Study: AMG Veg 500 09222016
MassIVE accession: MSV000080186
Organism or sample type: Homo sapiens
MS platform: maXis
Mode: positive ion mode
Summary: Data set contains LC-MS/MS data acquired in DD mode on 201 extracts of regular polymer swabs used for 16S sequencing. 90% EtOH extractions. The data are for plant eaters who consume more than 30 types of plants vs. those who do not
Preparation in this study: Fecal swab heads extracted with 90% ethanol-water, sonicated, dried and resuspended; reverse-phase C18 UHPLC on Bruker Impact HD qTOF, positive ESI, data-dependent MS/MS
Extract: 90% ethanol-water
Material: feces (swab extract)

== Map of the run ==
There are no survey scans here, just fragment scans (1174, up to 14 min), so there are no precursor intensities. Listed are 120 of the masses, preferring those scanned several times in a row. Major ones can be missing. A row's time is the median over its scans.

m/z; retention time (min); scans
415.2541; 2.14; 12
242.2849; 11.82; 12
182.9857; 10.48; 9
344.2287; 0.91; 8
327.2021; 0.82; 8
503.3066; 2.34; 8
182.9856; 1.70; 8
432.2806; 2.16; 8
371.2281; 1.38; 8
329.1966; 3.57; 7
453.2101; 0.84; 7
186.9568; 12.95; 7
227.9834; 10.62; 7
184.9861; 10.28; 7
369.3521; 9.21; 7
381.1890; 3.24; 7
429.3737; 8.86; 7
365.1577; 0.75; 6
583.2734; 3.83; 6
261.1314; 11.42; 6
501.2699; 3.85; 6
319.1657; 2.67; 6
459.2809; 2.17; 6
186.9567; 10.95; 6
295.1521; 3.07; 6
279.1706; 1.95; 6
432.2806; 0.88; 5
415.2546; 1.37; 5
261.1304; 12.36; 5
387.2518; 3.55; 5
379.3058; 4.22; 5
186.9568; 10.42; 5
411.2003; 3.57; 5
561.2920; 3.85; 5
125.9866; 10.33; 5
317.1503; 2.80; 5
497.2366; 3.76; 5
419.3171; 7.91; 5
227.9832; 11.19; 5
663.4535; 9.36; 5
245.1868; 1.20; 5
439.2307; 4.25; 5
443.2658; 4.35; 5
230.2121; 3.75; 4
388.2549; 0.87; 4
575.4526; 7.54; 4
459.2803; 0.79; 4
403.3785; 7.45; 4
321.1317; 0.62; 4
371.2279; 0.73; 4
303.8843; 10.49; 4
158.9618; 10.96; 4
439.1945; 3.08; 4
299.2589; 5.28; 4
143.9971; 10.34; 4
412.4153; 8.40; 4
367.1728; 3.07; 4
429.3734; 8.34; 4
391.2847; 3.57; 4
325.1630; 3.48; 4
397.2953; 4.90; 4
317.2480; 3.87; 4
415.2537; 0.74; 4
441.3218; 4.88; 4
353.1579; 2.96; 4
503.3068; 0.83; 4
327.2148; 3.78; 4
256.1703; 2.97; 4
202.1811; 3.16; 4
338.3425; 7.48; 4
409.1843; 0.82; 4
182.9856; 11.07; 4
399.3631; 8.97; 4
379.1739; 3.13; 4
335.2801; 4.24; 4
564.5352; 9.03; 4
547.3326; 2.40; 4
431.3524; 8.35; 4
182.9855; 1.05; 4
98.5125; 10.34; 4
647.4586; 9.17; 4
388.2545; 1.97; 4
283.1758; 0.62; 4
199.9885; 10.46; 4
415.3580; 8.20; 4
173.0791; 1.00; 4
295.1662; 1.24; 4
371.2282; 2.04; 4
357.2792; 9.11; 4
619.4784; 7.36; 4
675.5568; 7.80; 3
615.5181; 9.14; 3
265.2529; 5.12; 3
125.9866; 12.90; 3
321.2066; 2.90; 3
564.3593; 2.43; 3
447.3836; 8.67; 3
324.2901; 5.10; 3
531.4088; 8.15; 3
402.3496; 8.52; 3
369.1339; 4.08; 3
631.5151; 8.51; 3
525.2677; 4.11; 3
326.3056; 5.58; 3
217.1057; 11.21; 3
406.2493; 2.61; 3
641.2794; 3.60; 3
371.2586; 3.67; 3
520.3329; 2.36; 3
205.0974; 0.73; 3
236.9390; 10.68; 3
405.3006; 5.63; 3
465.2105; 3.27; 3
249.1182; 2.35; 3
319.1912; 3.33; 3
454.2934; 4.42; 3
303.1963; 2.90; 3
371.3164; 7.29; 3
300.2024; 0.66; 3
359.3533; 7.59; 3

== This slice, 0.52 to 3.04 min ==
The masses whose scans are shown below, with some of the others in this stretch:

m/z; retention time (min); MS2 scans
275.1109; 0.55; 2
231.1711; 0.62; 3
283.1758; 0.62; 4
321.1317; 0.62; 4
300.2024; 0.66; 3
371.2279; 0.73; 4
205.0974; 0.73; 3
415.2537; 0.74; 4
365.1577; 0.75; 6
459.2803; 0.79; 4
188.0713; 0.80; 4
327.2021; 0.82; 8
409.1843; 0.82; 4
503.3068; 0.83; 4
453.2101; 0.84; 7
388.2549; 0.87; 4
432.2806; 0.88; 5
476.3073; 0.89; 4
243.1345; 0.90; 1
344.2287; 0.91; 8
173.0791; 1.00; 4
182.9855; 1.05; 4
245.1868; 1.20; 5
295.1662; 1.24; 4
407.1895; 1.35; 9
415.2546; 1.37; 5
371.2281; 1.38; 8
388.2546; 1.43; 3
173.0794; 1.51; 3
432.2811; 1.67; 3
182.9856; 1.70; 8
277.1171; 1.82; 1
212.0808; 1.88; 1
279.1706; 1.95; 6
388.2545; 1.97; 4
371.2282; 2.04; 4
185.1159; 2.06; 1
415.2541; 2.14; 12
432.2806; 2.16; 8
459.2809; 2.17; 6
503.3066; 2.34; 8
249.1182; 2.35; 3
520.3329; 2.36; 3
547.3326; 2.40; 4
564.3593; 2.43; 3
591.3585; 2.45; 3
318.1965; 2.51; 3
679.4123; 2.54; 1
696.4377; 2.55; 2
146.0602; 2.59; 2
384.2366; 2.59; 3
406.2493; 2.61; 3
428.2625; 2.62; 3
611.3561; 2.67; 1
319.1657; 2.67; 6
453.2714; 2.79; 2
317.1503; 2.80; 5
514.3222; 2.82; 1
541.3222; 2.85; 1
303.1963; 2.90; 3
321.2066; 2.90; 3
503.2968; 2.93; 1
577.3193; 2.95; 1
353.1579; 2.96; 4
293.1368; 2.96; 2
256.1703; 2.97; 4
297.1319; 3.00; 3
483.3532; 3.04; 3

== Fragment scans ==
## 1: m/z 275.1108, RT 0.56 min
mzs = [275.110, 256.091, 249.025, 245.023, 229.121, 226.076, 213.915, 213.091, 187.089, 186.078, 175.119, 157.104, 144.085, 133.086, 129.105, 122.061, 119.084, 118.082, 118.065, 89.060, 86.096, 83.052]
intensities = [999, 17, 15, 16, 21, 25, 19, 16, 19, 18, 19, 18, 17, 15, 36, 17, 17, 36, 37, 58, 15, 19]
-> Low-mass fragments fit 133.086 C6H13O3+, 118.065 C8H8N+, 89.060 C4H9O2+, 86.096 C5H12N+.

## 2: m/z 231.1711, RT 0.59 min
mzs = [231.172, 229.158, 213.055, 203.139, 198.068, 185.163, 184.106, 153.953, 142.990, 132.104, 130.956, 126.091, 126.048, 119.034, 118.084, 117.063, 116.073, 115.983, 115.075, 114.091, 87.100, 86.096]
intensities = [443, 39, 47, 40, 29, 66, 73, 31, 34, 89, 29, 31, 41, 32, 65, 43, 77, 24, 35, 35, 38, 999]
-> Ion C11H23N2O3+, likely [M+H]+ of C11H22N2O3; structure open. This scan alone may not settle the call. Confidence 0.86.
Peak formulas, by exact mass:
- 231.172 C11H23N2O3+ precursor
- 86.096 C5H12N+

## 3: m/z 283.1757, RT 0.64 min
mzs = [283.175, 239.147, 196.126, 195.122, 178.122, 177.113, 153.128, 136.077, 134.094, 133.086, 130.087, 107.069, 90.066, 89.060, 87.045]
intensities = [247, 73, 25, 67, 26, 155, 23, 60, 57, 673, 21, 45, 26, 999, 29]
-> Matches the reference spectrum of Hexaethylene glycol. Formula C12H26O7, ion [M+H]+, structure OCCOCCOCCOCCOCCOCCO.
Peak formulas, by exact mass:
- 283.175 C12H27O7+ precursor
- 177.113 C8H17O4+ (*CCOCCOCCOCCO)
- 133.086 C6H13O3+ (*CCOCCOCCO)
- 89.060 C4H9O2+ (*CCOCCO)
- 87.045 C4H7O2+

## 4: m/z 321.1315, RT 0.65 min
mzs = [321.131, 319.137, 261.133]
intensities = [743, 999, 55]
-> Elutes with scan 3, and the two masses fit one molecule, C12H26O7, as [M+H]+ there and [M+K]+ here. That would make the ion C12H26KO7+.

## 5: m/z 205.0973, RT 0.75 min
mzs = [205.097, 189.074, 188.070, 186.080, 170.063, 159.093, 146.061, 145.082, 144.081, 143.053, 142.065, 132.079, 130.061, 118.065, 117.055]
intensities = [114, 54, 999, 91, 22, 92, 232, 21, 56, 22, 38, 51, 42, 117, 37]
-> Tryptophan, C11H12N2O2, [M+H]+, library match (level 2). SMILES NC(Cc1c[nH]c2ccccc12)C(=O)O Alternative with the same formula: O=C(O)CNCc1c[nH]c2ccccc12.
Peak formulas, by exact mass:
- 205.097 C11H13N2O2+ precursor
- 188.070 C11H10NO2+ (NH3 lost)
- 159.093 C10H11N2+ (CH2O2 lost)
- 146.061 C9H8NO+ (C2H5NO lost)
- 144.081 C10H10N+ (CH3NO2 lost)
- 142.065 C10H8N+ (CH5NO2 lost)
- 118.065 C8H8N+ (C3H5NO2 lost)

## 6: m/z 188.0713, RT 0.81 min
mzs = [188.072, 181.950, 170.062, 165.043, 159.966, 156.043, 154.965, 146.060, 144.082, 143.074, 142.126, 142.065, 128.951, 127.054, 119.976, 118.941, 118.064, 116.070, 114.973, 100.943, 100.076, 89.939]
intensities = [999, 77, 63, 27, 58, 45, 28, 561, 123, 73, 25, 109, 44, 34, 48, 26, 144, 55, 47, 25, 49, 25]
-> Comes out with scan 5, and together they fit one molecule, C11H12N2O2, as [M+H]+ there and [M+H-NH3]+ here. So this ion is probably C11H10NO2+.
Peak formulas, by exact mass:
- 188.072 C11H10NO2+ precursor
- 146.060 C9H8NO+ (C2H2O lost)
- 144.082 C10H10N+ (CO2 lost)
- 143.074 C10H9N+•
- 142.065 C10H8N+ (CH2O2 lost)
- 127.054 C10H7+ (CH3NO2 lost)

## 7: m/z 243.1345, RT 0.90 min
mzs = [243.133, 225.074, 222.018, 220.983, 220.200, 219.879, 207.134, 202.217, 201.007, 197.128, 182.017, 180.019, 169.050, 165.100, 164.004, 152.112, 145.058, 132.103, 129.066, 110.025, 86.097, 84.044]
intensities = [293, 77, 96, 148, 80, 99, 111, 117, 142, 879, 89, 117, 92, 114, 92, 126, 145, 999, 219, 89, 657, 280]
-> Ion C11H19N2O4+, likely [M+H]+ of C11H18N2O4; structure open. Confidence 0.84.
Peak formulas, by exact mass:
- 243.133 C11H19N2O4+ precursor
- 197.128 C10H17N2O2+ (CH2O2 lost)
- 169.050 C8H9O4+ (C3H10N2 lost)
- 132.103 C6H14NO2+
- 129.066 C5H9N2O2+
- 110.025 C5H4NO2+
- 86.097 C5H12N+
- 84.044 C4H6NO+
Structure candidates for C11H18N2O4 [M+H]+, most likely first:
- Pyroglutamylleucine, CC(C)CC(NC(=O)C1CCC(=O)N1)C(=O)O, p=0.22
- PyroglutamylIsoleucine, CCC(C)C(NC(=O)C1CCC(=O)N1)C(=O)O, p=0.05
- none of these, p=0.73

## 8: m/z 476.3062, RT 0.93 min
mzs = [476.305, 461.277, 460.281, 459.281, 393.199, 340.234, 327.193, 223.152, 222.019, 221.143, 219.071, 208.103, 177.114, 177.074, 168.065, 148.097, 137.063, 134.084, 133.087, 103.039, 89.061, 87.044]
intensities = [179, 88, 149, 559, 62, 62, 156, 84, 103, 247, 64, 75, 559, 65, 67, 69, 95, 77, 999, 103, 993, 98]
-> Ion formula C20H46NO11+; adduct and structure open. Confidence 0.93.
Peak formulas, by exact mass:
- 476.305 C20H46NO11+ precursor
- 459.281 C20H43O11+ (NH3 lost)
- 340.234 C15H34NO7+
- 177.114 C11H15NO+•
- 168.065 C8H10NO3+
- 133.087 C6H13O3+
- 103.039 C4H7O3+
- 89.061 C4H9O2+
- 87.044 C4H7O2+

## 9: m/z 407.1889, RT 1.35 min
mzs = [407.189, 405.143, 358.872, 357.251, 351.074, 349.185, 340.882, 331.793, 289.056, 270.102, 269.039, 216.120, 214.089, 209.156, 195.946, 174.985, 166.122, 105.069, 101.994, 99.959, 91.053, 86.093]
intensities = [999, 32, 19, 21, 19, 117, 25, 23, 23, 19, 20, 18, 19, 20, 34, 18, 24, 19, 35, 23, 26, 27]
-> Ion formula probably C16H32NaO10+.

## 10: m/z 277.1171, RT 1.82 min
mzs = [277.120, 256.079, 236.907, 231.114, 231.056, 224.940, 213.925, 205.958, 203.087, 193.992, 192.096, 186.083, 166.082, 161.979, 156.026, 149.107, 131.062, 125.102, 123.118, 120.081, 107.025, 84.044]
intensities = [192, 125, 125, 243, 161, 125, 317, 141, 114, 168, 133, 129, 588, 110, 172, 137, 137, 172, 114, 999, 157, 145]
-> Low-mass fragments fit 149.107 C9H13N2+, 120.081 C8H10N+, 84.044 C4H6NO+.

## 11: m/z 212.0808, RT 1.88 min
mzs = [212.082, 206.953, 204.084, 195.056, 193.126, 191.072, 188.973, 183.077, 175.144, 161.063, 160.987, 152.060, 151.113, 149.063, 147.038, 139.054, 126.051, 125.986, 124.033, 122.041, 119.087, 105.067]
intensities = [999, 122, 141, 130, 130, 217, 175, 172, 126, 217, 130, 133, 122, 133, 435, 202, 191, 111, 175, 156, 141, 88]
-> Precursor loses C2H4O2 to 152.060.

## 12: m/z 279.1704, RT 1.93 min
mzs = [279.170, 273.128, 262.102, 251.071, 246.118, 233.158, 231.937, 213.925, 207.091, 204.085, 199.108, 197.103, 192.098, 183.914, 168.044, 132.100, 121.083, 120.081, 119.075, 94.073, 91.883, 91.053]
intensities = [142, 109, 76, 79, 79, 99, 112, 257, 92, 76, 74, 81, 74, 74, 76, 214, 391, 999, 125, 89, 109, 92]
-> Tentatively Phenylalanylisoleucine, CCC(C)C(NC(=O)C(N)Cc1ccccc1)C(=O)O or a related isomer (C15H22N2O3, [M+H]+).

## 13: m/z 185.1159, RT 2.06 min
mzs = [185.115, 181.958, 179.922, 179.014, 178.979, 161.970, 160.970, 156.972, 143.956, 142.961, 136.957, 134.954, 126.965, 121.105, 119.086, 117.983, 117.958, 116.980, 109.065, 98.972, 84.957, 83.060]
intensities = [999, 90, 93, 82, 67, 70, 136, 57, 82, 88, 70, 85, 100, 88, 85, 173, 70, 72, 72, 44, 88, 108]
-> Low-mass fragments fit 119.086 C9H11+, 109.065 C7H9O+.

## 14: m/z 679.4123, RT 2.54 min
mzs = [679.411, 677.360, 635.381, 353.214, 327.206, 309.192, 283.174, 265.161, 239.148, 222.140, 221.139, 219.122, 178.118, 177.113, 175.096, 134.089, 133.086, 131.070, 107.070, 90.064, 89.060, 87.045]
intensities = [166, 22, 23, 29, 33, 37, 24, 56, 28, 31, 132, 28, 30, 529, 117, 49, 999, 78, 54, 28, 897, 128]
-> Ion formula C30H63O16+; adduct and structure open. Confidence 0.98.
Peak formulas, by exact mass:
- 679.411 C30H63O16+ precursor
- 221.139 C10H21O5+
- 177.113 C8H17O4+
- 175.096 C8H15O4+
- 133.086 C6H13O3+
- 131.070 C6H11O3+
- 107.070 C4H11O3+
- 89.060 C4H9O2+
- 87.045 C4H7O2+

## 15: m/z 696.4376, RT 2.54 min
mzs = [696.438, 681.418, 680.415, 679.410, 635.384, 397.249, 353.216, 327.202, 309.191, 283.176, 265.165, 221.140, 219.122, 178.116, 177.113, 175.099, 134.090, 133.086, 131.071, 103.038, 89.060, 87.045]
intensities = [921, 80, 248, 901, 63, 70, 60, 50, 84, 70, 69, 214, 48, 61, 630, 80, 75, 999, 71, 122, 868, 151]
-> [M+NH4]+ of C30H62O16, probably HO-PEG15-OH, OCCOCCOCCOCCOCCOCCOCCOCCOCCOCCOCCOCCOCCOCCOCCO. Confidence 0.75.
Peak formulas, by exact mass:
- 696.438 C30H66NO16+ precursor
- 679.410 C30H63O16+ (NH3 lost)
- 635.384 C28H59O15+ (*OCCOCCOCCOCCOCCOCCOCCOCCOCCOCCOCCOCCOCCOCCO)
- 353.216 C16H33O8+ (*CCOCCOCCOCCOCCOCCOCCOCCO)
- 327.202 C14H31O8+ (*OCCOCCOCCOCCOCCOCCOCCO)
- 309.191 C14H29O7+ (*CCOCCOCCOCCOCCOCCOCCO)
- 283.176 C12H27O7+ (*OCCOCCOCCOCCOCCOCCO)
- 265.165 C12H25O6+ (*CCOCCOCCOCCOCCOCCO)
- 177.113 C8H17O4+ (*CCOCCOCCOCCO)
- 133.086 C6H13O3+ (*CCOCCOCCO)
- 131.071 C6H11O3+
- 103.038 C4H7O3+
- 89.060 C4H9O2+ (*CCOCCO)
- 87.045 C4H7O2+
Structure candidates for C30H62O16 [M+NH4]+, most likely first:
- HO-PEG15-OH, OCCOCCOCCOCCOCCOCCOCCOCCOCCOCCOCCOCCOCCOCCOCCO, p=0.75
- none of these, p=0.25

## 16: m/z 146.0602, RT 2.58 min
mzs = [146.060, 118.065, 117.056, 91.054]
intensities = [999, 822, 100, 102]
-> Ion formula C9H8NO+; adduct and structure open. Confidence 1.00.
Peak formulas, by exact mass:
- 146.060 C9H8NO+ precursor
- 118.065 C8H8N+ (CO lost)
- 91.054 C7H7+ (C2HNO lost)

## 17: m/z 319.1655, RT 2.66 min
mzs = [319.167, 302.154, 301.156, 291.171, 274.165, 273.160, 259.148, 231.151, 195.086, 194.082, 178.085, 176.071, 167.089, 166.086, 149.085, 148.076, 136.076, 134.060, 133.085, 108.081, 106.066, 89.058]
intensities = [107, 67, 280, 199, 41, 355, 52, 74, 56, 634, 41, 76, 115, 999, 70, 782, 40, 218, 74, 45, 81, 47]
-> Ion C17H23N2O4+, likely [M+H]+ of C17H22N2O4; structure open. Confidence 0.95.
Peak formulas, by exact mass:
- 319.167 C17H23N2O4+ precursor
- 301.156 C17H21N2O3+ (H2O lost)
- 291.171 C16H23N2O3+ (CO lost)
- 273.160 C16H21N2O2+ (CH2O2 lost)
- 194.082 C10H12NO3+
- 176.071 C10H10NO2+
- 166.086 C9H12NO2+
- 148.076 C9H10NO+
- 136.076 C8H10NO+
- 134.060 C8H8NO+
- 108.081 C7H10N+
- 106.066 C7H8N+

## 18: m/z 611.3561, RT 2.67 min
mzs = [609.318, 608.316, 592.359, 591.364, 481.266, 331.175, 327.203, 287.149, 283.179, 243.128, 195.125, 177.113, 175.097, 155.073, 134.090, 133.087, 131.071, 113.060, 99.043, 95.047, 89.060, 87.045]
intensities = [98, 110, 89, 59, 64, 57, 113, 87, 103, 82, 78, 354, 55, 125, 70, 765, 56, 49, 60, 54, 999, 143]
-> Low-mass fragments fit 131.071 C6H11O3+, 89.060 C4H9O2+.

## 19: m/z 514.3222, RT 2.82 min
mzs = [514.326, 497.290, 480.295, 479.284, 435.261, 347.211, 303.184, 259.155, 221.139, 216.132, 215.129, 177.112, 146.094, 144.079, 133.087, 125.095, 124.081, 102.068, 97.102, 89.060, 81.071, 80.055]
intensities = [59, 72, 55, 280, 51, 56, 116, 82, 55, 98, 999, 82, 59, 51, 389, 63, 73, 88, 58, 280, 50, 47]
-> Ion C23H48NO11+, likely [M+NH4]+ of C23H44O11; structure open. Confidence 0.90.
Peak formulas, by exact mass:
- 514.326 C23H48NO11+ precursor
- 479.284 C23H43O10+ (H2O + NH3 lost)
- 435.261 C21H39O9+
- 259.155 C13H23O5+
- 221.139 C10H21O5+
- 215.129 C11H19O4+
- 177.112 C8H17O4+
- 133.087 C6H13O3+
- 125.095 C8H13O+
- 97.102 C7H13+
- 89.060 C4H9O2+
Structure candidates for C23H44O11 [M+NH4]+, most likely first:
- O=C(O)CCCCCCCC(=O)OCCOCCOCCOCCOCCOCCOCCO (in silico), p=0.20
- none of these, p=0.80

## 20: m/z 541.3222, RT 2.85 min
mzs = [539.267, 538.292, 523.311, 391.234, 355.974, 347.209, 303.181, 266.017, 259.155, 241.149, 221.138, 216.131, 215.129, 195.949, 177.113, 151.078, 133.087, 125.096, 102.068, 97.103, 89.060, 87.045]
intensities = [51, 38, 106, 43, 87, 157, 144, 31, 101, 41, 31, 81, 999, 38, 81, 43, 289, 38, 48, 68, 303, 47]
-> Ion C25H49O12+, likely [M+H]+ of C25H48O12; structure open. Confidence 0.93.
Peak formulas, by exact mass:
- 523.311 C25H47O11+ (H2O lost)
- 391.234 C19H35O8+
- 303.181 C15H27O6+
- 259.155 C13H23O5+
- 215.129 C11H19O4+
- 177.113 C8H17O4+
- 89.060 C4H9O2+
- 87.045 C4H7O2+
Structure candidates for C25H48O12 [M+H]+, most likely first:
- O=C(O)CCCCCCCC(=O)OCCOCCOCCOCCOCCOCCOCCOCCO (in silico), p=0.19
- none of these, p=0.81

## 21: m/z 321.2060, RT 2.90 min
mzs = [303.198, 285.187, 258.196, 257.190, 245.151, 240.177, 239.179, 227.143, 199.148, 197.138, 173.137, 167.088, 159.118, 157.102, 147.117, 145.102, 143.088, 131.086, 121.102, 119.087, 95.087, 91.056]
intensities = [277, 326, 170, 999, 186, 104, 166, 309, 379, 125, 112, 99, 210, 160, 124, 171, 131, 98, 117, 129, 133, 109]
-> Ion C19H29O4+, likely [M+H]+ of C19H28O4; structure open. Confidence 0.88.
Peak formulas, by exact mass:
- 257.190 C18H25O+ (CH2O2 + H2O lost)
- 227.143 C16H19O+
- 199.148 C15H19+
- 159.118 C12H15+
- 157.102 C12H13+
- 147.117 C11H15+
- 145.102 C11H13+
- 131.086 C10H11+
- 121.102 C9H13+
- 119.087 C9H11+

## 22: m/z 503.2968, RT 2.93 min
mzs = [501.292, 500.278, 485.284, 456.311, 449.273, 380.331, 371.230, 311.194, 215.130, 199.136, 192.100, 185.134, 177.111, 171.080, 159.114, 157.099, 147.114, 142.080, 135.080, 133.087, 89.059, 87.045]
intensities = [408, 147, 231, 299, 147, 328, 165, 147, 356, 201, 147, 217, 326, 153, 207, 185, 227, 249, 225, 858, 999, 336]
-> Low-mass fragments fit 133.087 C6H13O3+, 89.059 C4H9O2+.

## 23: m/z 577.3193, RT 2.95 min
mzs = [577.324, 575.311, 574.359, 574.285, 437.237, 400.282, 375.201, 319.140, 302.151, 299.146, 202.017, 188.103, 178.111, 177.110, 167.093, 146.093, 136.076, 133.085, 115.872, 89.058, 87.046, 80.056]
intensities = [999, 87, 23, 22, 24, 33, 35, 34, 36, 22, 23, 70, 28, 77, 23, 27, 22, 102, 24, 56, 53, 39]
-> Low-mass fragments fit 136.076 C8H10NO+.

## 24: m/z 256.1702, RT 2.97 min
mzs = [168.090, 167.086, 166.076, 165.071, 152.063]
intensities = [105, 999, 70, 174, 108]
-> Ion formula C17H22NO+; adduct and structure open. Confidence 1.00.
Peak formulas, by exact mass:
- 167.086 C13H11+ (C4H11NO lost)
- 152.063 C12H8+•

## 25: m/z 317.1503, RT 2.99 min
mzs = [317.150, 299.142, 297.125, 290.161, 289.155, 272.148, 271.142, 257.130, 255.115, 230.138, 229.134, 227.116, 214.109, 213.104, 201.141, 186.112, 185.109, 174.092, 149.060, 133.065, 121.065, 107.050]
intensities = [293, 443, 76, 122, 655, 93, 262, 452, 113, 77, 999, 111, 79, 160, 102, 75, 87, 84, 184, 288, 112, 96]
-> Ion C17H21N2O4+, likely [M+H]+ of C17H20N2O4; structure open. Confidence 0.76.
Peak formulas, by exact mass:
- 317.150 C17H21N2O4+ precursor
- 289.155 C16H21N2O3+ (CO lost)
- 257.130 C15H17N2O2+ (C2H4O2 lost)
- 229.134 C14H17N2O+ (C3H4O3 lost)
- 227.116 C11H17NO4+•
- 213.104 C13H13N2O+
- 174.092 C11H12NO+
- 149.060 C9H9O2+
- 133.065 C9H9O+
- 121.065 C8H9O+
- 107.050 C7H7O+

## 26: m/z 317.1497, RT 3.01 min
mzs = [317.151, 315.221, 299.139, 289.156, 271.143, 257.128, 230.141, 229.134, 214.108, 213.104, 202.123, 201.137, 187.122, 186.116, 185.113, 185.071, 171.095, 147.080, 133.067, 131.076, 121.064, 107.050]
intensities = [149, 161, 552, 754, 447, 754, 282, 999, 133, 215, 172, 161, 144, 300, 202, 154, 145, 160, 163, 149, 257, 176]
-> Ion C17H21N2O4+, likely [M+H]+ of C17H20N2O4; structure open. Confidence 0.80.
Peak formulas, by exact mass:
- 317.151 C17H21N2O4+ precursor
- 299.139 C17H19N2O3+ (H2O lost)
- 289.156 C16H21N2O3+ (CO lost)
- 257.128 C15H17N2O2+ (C2H4O2 lost)
- 230.141 C14H18N2O+•
- 229.134 C14H17N2O+ (C3H4O3 lost)
- 214.108 C10H16NO4+
- 202.123 C13H16NO+
- 187.122 C12H15N2+
- 186.116 C12H14N2+•
- 185.071 C11H9N2O+
- 147.080 C10H11O+
- 107.050 C7H7O+

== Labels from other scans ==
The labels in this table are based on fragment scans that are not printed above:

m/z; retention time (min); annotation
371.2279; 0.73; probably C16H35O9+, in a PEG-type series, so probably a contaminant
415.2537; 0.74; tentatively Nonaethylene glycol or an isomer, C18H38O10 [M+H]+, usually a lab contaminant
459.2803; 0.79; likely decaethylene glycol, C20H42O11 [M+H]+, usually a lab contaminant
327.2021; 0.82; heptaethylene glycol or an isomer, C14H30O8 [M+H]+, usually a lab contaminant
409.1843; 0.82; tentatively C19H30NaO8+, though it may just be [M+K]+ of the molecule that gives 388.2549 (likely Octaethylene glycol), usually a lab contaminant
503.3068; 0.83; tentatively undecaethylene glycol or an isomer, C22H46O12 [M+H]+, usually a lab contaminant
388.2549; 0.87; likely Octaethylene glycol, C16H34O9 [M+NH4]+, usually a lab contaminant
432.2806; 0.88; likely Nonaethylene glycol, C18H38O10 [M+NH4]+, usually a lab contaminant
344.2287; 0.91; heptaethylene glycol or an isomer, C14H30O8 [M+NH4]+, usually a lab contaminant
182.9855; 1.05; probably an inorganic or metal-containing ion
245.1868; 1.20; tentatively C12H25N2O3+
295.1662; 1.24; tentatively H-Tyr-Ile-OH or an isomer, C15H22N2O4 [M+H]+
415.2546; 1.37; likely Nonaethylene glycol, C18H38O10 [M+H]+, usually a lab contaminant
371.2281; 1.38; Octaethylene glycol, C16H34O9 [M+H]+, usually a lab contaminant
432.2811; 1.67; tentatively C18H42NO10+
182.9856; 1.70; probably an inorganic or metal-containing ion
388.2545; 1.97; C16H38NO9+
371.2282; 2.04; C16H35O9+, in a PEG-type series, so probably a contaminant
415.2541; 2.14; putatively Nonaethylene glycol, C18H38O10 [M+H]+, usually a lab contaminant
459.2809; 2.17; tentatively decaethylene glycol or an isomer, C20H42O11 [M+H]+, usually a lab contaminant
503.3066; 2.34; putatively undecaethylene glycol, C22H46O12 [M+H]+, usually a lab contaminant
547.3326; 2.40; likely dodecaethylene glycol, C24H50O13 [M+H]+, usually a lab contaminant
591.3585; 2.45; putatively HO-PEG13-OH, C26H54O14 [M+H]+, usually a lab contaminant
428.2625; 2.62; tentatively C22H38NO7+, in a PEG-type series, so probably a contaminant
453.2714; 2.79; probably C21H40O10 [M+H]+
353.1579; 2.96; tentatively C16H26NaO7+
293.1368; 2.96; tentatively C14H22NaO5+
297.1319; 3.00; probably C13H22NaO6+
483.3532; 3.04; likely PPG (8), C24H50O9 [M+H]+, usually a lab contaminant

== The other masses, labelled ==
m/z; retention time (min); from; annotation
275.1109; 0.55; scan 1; unassigned
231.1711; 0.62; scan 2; probably C11H22N2O3 [M+H]+
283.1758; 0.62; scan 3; putatively Hexaethylene glycol, C12H26O7 [M+H]+, usually a lab contaminant
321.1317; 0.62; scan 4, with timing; probably [M+K]+ of the molecule that gives 283.1758 (putatively Hexaethylene glycol), usually a lab contaminant
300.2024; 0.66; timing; probably [M+NH4]+ of the molecule that gives 283.1758 (putatively Hexaethylene glycol), usually a lab contaminant
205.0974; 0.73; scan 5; putatively Tryptophan or an isomer, C11H12N2O2 [M+H]+
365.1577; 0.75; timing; probably [M+K]+ of the molecule that gives 327.2021 (heptaethylene glycol or an isomer), usually a lab contaminant
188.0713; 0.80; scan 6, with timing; probably [M+H-NH3]+ of the molecule that gives 205.0974 (putatively Tryptophan or an isomer)
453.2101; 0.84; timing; probably [M+K]+ of the molecule that gives 432.2806 (likely Nonaethylene glycol), usually a lab contaminant
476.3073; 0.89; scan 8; C20H46NO11+
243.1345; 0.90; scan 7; probably C11H18N2O4 [M+H]+
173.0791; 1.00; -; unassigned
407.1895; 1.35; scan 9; tentatively C16H32NaO10+
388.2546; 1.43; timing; probably [M+NH4]+ of the molecule that gives 371.2281 (Octaethylene glycol), usually a lab contaminant
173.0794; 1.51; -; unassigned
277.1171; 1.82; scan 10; unassigned
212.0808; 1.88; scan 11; unassigned
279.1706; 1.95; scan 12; tentatively Phenylalanylisoleucine or an isomer, C15H22N2O3 [M+H]+
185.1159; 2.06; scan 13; unassigned
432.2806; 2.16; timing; probably [M+NH4]+ of the molecule that gives 415.2541 (putatively Nonaethylene glycol), usually a lab contaminant
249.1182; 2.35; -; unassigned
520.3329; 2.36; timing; probably [M+NH4]+ of the molecule that gives 503.3066 (putatively undecaethylene glycol), usually a lab contaminant
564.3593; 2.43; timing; probably [M+NH4]+ of the molecule that gives 547.3326 (likely dodecaethylene glycol), usually a lab contaminant
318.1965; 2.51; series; likely an ethoxylated polymer, one of a series with steps of C2H4O
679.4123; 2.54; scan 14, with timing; probably [M+H]+ of the molecule that gives 696.4377 (likely HO-PEG15-OH), usually a lab contaminant
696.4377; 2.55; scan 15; likely HO-PEG15-OH, C30H62O16 [M+NH4]+, usually a lab contaminant
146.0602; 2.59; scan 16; C9H8NO+
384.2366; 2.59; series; likely an ethoxylated polymer, one of a series with steps of C2H4O
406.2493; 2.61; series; likely an ethoxylated polymer, one of a series with steps of C2H4O
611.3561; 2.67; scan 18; unassigned
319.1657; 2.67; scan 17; probably C17H22N2O4 [M+H]+
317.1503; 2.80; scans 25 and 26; probably C17H20N2O4 [M+H]+
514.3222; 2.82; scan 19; probably C23H44O11 [M+NH4]+
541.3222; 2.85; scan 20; probably C25H48O12 [M+H]+
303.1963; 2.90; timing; probably [M+H-H2O]+ of the molecule that gives 321.2066 (C19H28O4)
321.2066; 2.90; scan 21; probably C19H28O4 [M+H]+
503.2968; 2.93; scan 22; unassigned
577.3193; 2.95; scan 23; unassigned
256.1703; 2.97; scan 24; C17H22NO+

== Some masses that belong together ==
- At 0.62 min, 3 masses probably come from one molecule, putatively Hexaethylene glycol (C12H26O7), usually a lab contaminant: 283.1758 [M+H]+, 300.2024 [M+NH4]+ and 321.1317 [M+K]+.
- At 0.73 min, 2 masses probably come from one molecule, putatively Tryptophan or an isomer (C11H12N2O2): 205.0974 [M+H]+ and 188.0713 [M+H-NH3]+.
- At 0.82 min, 2 masses probably come from one molecule, heptaethylene glycol or an isomer (C14H30O8), usually a lab contaminant: 327.2021 [M+H]+ and 365.1577 [M+K]+.
- At 0.88 min, 2 masses probably come from one molecule, likely Nonaethylene glycol (C18H38O10), usually a lab contaminant: 432.2806 [M+NH4]+ and 453.2101 [M+K]+.
- At 1.38 min, 2 masses probably come from one molecule, Octaethylene glycol (C16H34O9), usually a lab contaminant: 371.2281 [M+H]+ and 388.2546 [M+NH4]+.
- At 2.14 min, 2 masses probably come from one molecule, putatively Nonaethylene glycol (C18H38O10), usually a lab contaminant: 415.2541 [M+H]+ and 432.2806 [M+NH4]+.
- At 2.34 min, 2 masses probably come from one molecule, putatively undecaethylene glycol (C22H46O12), usually a lab contaminant: 503.3066 [M+H]+ and 520.3329 [M+NH4]+.
- At 2.40 min, 2 masses probably come from one molecule, likely dodecaethylene glycol (C24H50O13), usually a lab contaminant: 547.3326 [M+H]+ and 564.3593 [M+NH4]+.
- At 2.55 min, 2 masses probably come from one molecule, likely HO-PEG15-OH (C30H62O16), usually a lab contaminant: 696.4377 [M+NH4]+ and 679.4123 [M+H]+.
- At 2.90 min, 2 masses probably come from one molecule, C19H28O4: 321.2066 [M+H]+ and 303.1963 [M+H-H2O]+.